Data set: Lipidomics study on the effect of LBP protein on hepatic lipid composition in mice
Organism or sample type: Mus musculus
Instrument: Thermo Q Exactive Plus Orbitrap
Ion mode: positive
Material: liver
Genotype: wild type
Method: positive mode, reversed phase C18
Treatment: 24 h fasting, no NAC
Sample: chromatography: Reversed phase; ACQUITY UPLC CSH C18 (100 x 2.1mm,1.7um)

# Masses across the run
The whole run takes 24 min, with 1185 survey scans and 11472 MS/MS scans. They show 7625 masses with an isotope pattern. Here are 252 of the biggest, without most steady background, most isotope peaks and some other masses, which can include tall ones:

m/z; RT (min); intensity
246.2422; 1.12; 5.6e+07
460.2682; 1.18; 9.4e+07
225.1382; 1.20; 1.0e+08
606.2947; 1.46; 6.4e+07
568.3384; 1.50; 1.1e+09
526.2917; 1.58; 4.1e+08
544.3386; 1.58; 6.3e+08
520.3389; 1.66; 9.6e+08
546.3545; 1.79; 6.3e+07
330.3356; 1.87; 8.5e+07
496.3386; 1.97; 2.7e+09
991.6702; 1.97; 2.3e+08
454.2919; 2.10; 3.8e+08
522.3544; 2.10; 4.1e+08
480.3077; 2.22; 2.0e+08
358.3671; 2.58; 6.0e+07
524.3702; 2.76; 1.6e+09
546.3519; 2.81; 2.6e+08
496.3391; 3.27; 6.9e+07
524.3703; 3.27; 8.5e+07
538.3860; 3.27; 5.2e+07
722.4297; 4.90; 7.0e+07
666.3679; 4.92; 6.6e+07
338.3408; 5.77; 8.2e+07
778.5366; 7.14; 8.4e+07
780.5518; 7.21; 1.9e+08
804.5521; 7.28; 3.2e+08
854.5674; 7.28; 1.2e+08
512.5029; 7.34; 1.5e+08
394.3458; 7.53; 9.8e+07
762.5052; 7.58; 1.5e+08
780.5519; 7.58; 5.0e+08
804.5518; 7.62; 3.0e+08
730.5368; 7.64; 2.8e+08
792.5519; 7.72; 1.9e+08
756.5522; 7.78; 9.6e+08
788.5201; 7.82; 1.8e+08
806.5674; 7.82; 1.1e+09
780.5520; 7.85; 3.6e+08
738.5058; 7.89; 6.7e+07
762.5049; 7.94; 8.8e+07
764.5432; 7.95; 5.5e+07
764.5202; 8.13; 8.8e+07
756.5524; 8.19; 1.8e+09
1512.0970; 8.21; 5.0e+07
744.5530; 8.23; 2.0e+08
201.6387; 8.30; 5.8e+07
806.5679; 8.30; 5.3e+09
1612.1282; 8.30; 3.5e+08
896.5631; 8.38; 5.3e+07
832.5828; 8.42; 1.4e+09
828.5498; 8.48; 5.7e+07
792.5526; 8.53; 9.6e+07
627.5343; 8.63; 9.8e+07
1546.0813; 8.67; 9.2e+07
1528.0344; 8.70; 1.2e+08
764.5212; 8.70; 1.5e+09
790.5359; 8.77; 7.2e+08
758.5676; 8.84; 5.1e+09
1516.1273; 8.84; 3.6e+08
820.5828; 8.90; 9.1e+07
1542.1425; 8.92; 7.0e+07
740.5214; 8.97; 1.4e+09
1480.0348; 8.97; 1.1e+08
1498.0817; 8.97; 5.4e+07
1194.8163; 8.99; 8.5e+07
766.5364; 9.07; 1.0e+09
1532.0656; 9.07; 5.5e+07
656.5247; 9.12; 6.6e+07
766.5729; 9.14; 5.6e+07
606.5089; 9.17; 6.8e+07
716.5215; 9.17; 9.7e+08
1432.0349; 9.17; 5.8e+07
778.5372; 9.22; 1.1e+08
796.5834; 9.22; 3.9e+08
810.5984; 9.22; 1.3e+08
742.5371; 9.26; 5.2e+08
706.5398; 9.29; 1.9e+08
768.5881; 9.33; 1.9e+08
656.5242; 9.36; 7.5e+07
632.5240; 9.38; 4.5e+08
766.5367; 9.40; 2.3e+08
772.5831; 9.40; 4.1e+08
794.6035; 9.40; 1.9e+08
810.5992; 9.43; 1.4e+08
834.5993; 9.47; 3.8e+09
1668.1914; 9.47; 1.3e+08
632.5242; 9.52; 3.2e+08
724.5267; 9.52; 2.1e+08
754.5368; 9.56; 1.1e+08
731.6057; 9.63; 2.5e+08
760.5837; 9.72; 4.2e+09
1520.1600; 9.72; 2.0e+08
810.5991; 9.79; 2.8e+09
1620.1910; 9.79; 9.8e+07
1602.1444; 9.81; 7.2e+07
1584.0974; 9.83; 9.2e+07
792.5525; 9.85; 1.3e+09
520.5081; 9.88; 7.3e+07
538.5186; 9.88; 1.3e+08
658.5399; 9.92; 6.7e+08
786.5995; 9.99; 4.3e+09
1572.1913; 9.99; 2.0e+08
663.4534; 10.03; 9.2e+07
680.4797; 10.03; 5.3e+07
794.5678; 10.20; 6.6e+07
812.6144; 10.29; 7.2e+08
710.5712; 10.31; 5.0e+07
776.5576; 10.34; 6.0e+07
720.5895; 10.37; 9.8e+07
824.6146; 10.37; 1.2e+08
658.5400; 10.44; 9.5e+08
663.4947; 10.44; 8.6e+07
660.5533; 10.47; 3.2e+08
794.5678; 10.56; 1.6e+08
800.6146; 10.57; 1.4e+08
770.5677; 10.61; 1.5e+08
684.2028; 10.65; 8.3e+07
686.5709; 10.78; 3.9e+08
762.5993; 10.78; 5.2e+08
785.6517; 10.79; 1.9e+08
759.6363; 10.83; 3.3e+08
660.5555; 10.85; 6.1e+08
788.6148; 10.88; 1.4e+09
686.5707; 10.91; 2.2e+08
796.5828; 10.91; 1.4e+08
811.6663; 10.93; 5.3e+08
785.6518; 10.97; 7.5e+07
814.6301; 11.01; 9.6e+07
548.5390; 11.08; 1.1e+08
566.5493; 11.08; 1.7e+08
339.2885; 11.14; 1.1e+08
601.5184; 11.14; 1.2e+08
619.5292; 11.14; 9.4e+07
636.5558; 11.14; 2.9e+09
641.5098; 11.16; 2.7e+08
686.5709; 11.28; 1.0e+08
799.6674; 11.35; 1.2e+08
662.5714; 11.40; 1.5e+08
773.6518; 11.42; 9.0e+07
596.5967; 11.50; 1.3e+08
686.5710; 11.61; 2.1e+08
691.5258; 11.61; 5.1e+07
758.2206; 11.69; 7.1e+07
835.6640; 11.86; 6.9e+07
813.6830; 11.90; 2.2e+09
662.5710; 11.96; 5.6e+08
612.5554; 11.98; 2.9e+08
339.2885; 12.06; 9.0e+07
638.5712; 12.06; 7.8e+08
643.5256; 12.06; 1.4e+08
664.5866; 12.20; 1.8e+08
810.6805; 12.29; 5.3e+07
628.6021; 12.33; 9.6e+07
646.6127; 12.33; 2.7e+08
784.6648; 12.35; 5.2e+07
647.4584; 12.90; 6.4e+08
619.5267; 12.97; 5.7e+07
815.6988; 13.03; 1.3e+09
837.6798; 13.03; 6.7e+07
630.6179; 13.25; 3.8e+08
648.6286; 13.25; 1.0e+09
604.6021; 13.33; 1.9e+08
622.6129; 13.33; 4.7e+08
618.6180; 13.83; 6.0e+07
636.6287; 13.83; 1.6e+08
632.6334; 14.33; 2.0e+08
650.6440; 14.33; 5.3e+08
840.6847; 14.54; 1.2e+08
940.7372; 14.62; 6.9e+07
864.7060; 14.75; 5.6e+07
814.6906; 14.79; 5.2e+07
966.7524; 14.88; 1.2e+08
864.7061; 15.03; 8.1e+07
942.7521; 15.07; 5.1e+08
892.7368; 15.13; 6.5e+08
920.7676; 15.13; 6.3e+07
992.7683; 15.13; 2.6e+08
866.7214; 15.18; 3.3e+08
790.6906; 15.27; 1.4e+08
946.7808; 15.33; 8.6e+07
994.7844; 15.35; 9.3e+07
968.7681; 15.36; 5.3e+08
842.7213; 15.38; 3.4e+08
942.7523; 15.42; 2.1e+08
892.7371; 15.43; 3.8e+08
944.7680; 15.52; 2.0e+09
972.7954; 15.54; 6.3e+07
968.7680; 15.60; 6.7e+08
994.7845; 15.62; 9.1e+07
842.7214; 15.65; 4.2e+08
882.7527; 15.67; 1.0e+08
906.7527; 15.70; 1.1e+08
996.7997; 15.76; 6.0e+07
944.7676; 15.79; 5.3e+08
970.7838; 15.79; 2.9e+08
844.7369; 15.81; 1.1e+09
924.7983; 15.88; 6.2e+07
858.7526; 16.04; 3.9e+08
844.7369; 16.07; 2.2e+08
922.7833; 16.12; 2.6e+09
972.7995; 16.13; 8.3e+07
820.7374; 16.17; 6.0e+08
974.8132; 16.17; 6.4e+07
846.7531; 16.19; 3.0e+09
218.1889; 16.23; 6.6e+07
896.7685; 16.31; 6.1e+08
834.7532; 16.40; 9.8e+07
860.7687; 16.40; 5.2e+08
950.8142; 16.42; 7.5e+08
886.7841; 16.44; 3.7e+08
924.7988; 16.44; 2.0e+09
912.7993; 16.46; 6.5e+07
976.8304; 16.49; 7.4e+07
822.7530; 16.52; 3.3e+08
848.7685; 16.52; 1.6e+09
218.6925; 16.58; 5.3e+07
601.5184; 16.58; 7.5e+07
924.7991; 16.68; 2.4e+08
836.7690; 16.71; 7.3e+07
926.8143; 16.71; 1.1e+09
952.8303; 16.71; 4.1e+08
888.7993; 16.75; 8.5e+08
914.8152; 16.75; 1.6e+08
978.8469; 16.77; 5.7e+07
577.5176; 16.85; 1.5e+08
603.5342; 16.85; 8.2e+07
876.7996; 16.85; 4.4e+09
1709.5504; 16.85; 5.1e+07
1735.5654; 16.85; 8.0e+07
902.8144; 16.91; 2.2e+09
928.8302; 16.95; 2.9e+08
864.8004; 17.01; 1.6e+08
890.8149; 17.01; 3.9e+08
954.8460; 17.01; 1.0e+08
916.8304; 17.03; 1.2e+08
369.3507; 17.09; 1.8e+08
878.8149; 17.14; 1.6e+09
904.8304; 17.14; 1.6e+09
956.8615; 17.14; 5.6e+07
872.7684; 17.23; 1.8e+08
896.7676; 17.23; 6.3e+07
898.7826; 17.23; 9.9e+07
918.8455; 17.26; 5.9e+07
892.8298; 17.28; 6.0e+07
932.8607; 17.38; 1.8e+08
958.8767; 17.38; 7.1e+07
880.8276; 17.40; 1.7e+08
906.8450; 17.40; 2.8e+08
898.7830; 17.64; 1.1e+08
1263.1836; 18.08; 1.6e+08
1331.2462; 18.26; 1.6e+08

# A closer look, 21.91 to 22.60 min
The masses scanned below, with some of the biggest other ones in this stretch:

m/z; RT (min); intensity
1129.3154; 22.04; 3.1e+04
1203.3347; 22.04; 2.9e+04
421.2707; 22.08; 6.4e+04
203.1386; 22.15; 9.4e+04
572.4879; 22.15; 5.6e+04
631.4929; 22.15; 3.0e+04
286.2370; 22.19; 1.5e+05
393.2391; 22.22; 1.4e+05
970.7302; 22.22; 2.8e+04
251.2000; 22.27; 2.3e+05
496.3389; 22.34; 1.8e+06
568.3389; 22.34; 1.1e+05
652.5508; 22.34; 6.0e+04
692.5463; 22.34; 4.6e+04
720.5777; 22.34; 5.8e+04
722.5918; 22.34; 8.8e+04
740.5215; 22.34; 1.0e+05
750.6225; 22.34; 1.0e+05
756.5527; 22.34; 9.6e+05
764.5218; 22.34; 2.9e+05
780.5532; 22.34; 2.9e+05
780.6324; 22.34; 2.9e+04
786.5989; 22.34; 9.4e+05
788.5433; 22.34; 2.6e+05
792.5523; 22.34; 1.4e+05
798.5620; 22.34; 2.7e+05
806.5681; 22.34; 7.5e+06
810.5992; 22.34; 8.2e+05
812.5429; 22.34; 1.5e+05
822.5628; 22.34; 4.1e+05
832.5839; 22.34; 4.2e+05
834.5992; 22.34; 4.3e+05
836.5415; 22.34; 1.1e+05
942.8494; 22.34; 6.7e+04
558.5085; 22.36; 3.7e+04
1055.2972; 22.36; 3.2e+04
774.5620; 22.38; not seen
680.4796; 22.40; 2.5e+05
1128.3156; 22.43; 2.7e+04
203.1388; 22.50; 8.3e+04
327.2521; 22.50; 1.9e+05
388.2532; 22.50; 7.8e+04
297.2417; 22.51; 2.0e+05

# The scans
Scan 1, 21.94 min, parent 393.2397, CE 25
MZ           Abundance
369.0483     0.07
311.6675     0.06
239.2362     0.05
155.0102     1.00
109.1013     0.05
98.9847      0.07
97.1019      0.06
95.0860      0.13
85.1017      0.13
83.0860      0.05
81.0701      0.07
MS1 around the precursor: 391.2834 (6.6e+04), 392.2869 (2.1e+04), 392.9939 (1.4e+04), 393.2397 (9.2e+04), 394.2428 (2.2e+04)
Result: Fragments: 155.0102 C3H8O5P+, 98.9847 H4O4P+, 97.1019 C7H13+, 95.0860 C7H11+, 85.1017 C6H13+, 81.0701 C6H9+. Best ion formula, uncertain: C19H38O6P+. (p = 0.86).
Structure candidates for C19H37O6P [M+H]+, most likely first: CPA(16:0/0:0), CCCCCCCCCCCCCCCC(=O)OCC1COP(=O)(O)O1, p=0.44; something else, p=0.56

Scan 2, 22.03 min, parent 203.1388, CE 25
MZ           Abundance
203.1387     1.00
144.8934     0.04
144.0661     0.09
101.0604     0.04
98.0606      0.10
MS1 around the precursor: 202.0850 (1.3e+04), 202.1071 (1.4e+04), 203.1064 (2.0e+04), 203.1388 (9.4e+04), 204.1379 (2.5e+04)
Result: Mass differences fit C3H9N to 144.0661. Fragments: 144.0661 C6H10NO3+, 98.0606 C5H8NO+. Best ion formula, uncertain: C9H19N2O3+. (p = 0.71)

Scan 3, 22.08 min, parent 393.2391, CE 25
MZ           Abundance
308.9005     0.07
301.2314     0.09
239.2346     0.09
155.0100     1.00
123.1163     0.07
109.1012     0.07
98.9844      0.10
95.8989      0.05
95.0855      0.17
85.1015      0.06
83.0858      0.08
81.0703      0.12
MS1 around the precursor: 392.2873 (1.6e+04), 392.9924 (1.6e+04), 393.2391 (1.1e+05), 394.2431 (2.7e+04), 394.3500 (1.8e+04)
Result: Assigned ions: 155.0100 C3H8O5P+, 109.1012 C8H13+, 98.9844 H4O4P+, 95.0855 C7H11+, 83.0858 C6H11+, 81.0703 C6H9+. Best ion formula, uncertain: C19H38O6P+. (p = 0.86).
Structure candidates for C19H37O6P [M+H]+, most likely first: CPA(16:0/0:0), CCCCCCCCCCCCCCCC(=O)OCC1COP(=O)(O)O1, p=0.44; something else, p=0.56

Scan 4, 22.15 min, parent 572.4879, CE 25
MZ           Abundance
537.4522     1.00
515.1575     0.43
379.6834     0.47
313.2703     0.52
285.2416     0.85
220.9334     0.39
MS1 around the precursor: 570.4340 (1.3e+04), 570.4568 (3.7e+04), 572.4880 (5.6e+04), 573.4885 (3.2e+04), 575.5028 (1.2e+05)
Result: Mass differences fit H2O + NH3 to 537.4522. Likely formula C33H62O6 ([M+NH4]+, ion C33H66NO6+).

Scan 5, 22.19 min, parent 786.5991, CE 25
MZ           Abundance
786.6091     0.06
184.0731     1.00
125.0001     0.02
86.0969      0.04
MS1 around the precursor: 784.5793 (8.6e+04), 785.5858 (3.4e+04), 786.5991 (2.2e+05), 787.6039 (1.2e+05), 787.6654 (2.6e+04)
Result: The ion is C44H85NO8P+. (p = 1.00)

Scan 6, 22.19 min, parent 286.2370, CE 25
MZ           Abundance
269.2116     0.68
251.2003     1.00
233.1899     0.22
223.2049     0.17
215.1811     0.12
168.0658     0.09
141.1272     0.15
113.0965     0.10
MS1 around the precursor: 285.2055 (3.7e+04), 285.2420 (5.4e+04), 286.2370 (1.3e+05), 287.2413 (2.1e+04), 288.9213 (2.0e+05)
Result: Peaks explained: 269.2116 C16H29O3+, 251.2003 C16H27O2+. Likely formula C16H28O3 ([M+NH4]+, ion C16H32NO3+). (p = 0.84)

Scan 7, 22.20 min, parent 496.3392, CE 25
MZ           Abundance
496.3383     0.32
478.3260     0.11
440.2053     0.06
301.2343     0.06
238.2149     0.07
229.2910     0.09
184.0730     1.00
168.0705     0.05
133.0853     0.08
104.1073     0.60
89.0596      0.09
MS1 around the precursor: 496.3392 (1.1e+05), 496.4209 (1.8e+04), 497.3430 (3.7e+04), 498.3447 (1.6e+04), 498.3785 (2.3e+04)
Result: Fragments: 184.0730 C5H15NO4P+, 104.1073 C5H14NO+. [M+H]+ of LPC 16:0, C24H50NO7P (rule-based lipid annotation).

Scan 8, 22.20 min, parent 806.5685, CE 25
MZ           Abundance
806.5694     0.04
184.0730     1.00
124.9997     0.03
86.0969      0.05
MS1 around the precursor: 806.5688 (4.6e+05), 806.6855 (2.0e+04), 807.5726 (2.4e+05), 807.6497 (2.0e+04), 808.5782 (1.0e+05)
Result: Fragment formulas: 184.0730 C5H15NO4P+, 86.0969 C5H12N+. [M+H]+ of PC 38:6, C46H80NO8P. (p = 0.97)

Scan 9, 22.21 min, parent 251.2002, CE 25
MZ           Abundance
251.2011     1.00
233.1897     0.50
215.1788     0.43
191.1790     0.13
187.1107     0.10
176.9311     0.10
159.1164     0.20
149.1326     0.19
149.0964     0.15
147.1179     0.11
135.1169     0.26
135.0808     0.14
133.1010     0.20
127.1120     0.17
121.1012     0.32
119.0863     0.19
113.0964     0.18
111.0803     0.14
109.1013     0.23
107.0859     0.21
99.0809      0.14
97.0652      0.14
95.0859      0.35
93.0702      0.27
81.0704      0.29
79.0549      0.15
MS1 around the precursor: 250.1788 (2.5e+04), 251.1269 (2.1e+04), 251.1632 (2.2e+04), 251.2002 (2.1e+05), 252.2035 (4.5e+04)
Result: Peaks explained: 233.1897 C16H25O+, 135.1169 C10H15+, 121.1012 C9H13+, 95.0859 C7H11+, 93.0702 C7H9+, 81.0704 C6H9+. The ion is C16H27O2+. (p = 1.00)

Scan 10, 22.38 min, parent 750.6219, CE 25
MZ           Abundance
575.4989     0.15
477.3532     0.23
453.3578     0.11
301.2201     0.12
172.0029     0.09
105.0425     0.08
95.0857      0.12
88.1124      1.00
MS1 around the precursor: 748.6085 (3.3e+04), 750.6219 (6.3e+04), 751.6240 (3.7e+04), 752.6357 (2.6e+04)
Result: Assigned product ions: 453.3578 C27H49O5+, 95.0857 C7H11+. Best ion formula, uncertain: C45H84NO7+. (p = 0.79)

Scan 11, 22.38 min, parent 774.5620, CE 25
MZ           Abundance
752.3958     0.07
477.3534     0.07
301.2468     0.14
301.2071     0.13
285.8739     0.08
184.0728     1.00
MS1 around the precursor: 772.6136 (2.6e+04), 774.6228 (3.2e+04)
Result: Probably PC 34:2;O, C42H80NO9P, as [M+H]+. (p = 0.81)

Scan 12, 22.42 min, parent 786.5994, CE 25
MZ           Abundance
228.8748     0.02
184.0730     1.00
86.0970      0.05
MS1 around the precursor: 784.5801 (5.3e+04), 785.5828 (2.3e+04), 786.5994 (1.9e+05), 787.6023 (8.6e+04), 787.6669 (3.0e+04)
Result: Peaks explained: 184.0730 C5H15NO4P+, 86.0970 C5H12N+. Level 3: PC 36:2 | C44H84NO8P | [M+H]+.

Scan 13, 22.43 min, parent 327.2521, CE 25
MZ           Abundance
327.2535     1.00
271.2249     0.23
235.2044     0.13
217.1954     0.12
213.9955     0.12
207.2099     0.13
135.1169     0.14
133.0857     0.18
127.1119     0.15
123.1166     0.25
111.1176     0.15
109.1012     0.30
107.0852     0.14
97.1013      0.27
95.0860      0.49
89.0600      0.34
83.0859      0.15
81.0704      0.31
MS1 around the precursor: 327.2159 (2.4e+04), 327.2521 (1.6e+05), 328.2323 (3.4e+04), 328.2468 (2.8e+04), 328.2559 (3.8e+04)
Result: Peaks explained: 95.0860 C7H11+, 81.0704 C6H9+. Best ion formula, uncertain: C19H35O4+. (p = 0.81)

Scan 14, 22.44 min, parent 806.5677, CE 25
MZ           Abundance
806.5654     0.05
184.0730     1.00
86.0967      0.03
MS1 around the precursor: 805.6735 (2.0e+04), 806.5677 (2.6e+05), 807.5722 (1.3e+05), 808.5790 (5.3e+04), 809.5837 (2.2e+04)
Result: [M+H]+ of PC 38:6, C46H80NO8P. (p = 0.96)

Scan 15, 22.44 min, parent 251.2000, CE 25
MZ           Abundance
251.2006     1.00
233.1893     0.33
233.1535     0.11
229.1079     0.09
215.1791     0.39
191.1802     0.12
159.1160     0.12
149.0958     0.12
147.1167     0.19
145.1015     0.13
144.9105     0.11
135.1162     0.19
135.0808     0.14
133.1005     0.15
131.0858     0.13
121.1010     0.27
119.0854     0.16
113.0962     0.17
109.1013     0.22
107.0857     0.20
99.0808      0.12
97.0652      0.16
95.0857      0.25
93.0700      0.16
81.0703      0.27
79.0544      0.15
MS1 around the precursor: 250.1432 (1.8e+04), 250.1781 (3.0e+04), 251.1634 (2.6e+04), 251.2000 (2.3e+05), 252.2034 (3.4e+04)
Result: Assigned product ions: 215.1791 C16H23+, 121.1010 C9H13+, 95.0857 C7H11+, 81.0703 C6H9+. The ion is C16H27O2+. (p = 1.00)

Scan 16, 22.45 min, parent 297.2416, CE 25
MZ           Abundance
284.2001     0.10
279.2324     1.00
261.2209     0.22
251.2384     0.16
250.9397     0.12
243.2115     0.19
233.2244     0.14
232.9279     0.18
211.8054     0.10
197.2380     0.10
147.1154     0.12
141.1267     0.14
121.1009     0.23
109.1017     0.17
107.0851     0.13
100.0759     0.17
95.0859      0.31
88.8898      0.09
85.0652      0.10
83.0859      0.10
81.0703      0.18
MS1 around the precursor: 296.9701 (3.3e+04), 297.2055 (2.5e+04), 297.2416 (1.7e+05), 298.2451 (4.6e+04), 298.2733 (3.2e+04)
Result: Peaks explained: 279.2324 C18H31O2+, 261.2209 C18H29O+, 121.1009 C9H13+, 95.0859 C7H11+. The ion is C18H33O3+. (p = 1.00)

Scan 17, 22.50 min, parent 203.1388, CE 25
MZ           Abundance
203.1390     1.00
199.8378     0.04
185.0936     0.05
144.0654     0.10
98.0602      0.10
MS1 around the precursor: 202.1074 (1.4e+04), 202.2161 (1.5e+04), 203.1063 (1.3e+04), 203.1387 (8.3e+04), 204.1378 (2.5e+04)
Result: Assigned ions: 144.0654 C6H10NO3+, 98.0602 C5H8NO+. The ion is C9H19N2O3+. (p = 0.98).
Structure candidates for C9H19N2O3 [M]+, most likely first: C[N+](C)(C)CCCC(=O)NCC(=O)O (in silico), p=0.14; something else, p=0.86

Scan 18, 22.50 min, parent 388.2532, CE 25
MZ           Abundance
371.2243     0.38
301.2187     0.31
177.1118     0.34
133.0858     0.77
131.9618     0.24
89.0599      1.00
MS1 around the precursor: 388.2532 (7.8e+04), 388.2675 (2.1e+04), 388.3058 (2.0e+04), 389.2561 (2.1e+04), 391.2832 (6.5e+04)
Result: Fragments: 177.1118 C8H17O4+, 133.0858 C6H13O3+, 89.0599 C4H9O2+. [M+NH4]+ of C16H34O9: Octaethylene glycol, OCCOCCOCCOCCOCCOCCOCCOCCO, or an isomer much like it. (p = 0.91).
Structure candidates for C16H34O9 [M+NH4]+, most likely first: Octaethylene glycol, OCCOCCOCCOCCOCCOCCOCCOCCO, p=0.44; something else, p=0.56

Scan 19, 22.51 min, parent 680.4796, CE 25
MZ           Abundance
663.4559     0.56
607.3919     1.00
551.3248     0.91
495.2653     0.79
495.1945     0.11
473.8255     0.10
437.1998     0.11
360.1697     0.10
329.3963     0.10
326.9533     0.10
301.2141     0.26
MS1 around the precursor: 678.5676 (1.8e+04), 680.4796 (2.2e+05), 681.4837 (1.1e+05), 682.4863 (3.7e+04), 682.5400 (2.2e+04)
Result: The ion is C42H67NO4P+. Another ion of the same compound would help confirm this. (p = 0.97)

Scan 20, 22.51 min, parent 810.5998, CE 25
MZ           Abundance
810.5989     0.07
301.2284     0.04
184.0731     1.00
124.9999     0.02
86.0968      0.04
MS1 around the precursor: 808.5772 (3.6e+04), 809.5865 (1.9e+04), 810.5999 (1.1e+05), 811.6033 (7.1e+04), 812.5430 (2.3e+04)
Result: Level 3: PC 38:4 | C46H84NO8P | [M+H]+.

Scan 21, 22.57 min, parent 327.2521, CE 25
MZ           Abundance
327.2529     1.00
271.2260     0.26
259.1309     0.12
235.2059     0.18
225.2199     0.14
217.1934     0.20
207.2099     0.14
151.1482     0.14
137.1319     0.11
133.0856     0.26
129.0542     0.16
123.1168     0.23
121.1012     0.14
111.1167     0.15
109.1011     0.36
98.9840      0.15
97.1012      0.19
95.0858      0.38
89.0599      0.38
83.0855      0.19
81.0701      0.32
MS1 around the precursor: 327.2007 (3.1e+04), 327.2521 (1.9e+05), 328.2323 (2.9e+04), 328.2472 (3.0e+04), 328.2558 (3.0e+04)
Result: Assigned ions: 109.1011 C8H13+, 95.0858 C7H11+, 81.0701 C6H9+. The ion is C19H35O4+. (p = 0.98)

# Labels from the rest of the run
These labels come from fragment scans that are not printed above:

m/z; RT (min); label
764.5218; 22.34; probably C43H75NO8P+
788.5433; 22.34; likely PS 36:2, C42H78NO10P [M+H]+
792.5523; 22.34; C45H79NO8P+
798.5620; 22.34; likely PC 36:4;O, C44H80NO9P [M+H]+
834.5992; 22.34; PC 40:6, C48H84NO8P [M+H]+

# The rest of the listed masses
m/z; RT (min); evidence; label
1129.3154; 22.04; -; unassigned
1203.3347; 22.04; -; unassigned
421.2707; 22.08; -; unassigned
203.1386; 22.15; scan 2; tentatively C9H19N2O3+
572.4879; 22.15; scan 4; probably C33H62O6 [M+NH4]+
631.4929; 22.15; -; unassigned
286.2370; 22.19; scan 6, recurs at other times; probably C16H28O3 [M+NH4]+ (perhaps background, or a peak's tail)
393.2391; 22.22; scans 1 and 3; tentatively C19H38O6P+
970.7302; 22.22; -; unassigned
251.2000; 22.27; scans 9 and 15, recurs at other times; C16H27O2+ (perhaps background, or a peak's tail)
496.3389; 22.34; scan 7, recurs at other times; LPC 16:0, C24H50NO7P [M+H]+ (perhaps background, or a peak's tail)
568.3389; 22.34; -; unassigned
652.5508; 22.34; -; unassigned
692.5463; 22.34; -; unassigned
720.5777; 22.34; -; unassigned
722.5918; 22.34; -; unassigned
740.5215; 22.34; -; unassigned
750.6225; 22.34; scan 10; tentatively C45H84NO7+
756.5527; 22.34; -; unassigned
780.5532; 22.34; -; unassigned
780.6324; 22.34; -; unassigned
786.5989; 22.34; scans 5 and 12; PC 36:2, C44H84NO8P [M+H]+
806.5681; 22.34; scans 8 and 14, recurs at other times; PC 38:6, C46H80NO8P [M+H]+ (perhaps background, or a peak's tail)
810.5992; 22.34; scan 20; PC 38:4, C46H84NO8P [M+H]+
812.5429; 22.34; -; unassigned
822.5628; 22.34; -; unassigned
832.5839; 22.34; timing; probably [M+Na]+ of the molecule that gives 810.5992 (PC 38:4)
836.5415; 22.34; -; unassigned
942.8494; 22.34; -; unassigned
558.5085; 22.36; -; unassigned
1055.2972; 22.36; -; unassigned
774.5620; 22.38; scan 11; likely PC 34:2;O, C42H80NO9P [M+H]+ (not in the survey scan, so doubtful)
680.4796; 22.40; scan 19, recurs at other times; probably C42H67NO4P+ (perhaps background, or a peak's tail)
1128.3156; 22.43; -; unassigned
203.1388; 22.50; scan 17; C9H19N2O3+
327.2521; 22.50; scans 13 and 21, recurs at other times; tentatively C19H35O4+ (perhaps background, or a peak's tail)
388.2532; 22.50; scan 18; Octaethylene glycol or an isomer, C16H34O9 [M+NH4]+, usually a lab contaminant
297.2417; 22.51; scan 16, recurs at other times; C18H33O3+ (perhaps background, or a peak's tail)

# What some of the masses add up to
- At 22.34 min, 2 masses probably come from one molecule, PC 38:4 (C46H84NO8P): 810.5992 [M+H]+ and 832.5839 [M+Na]+.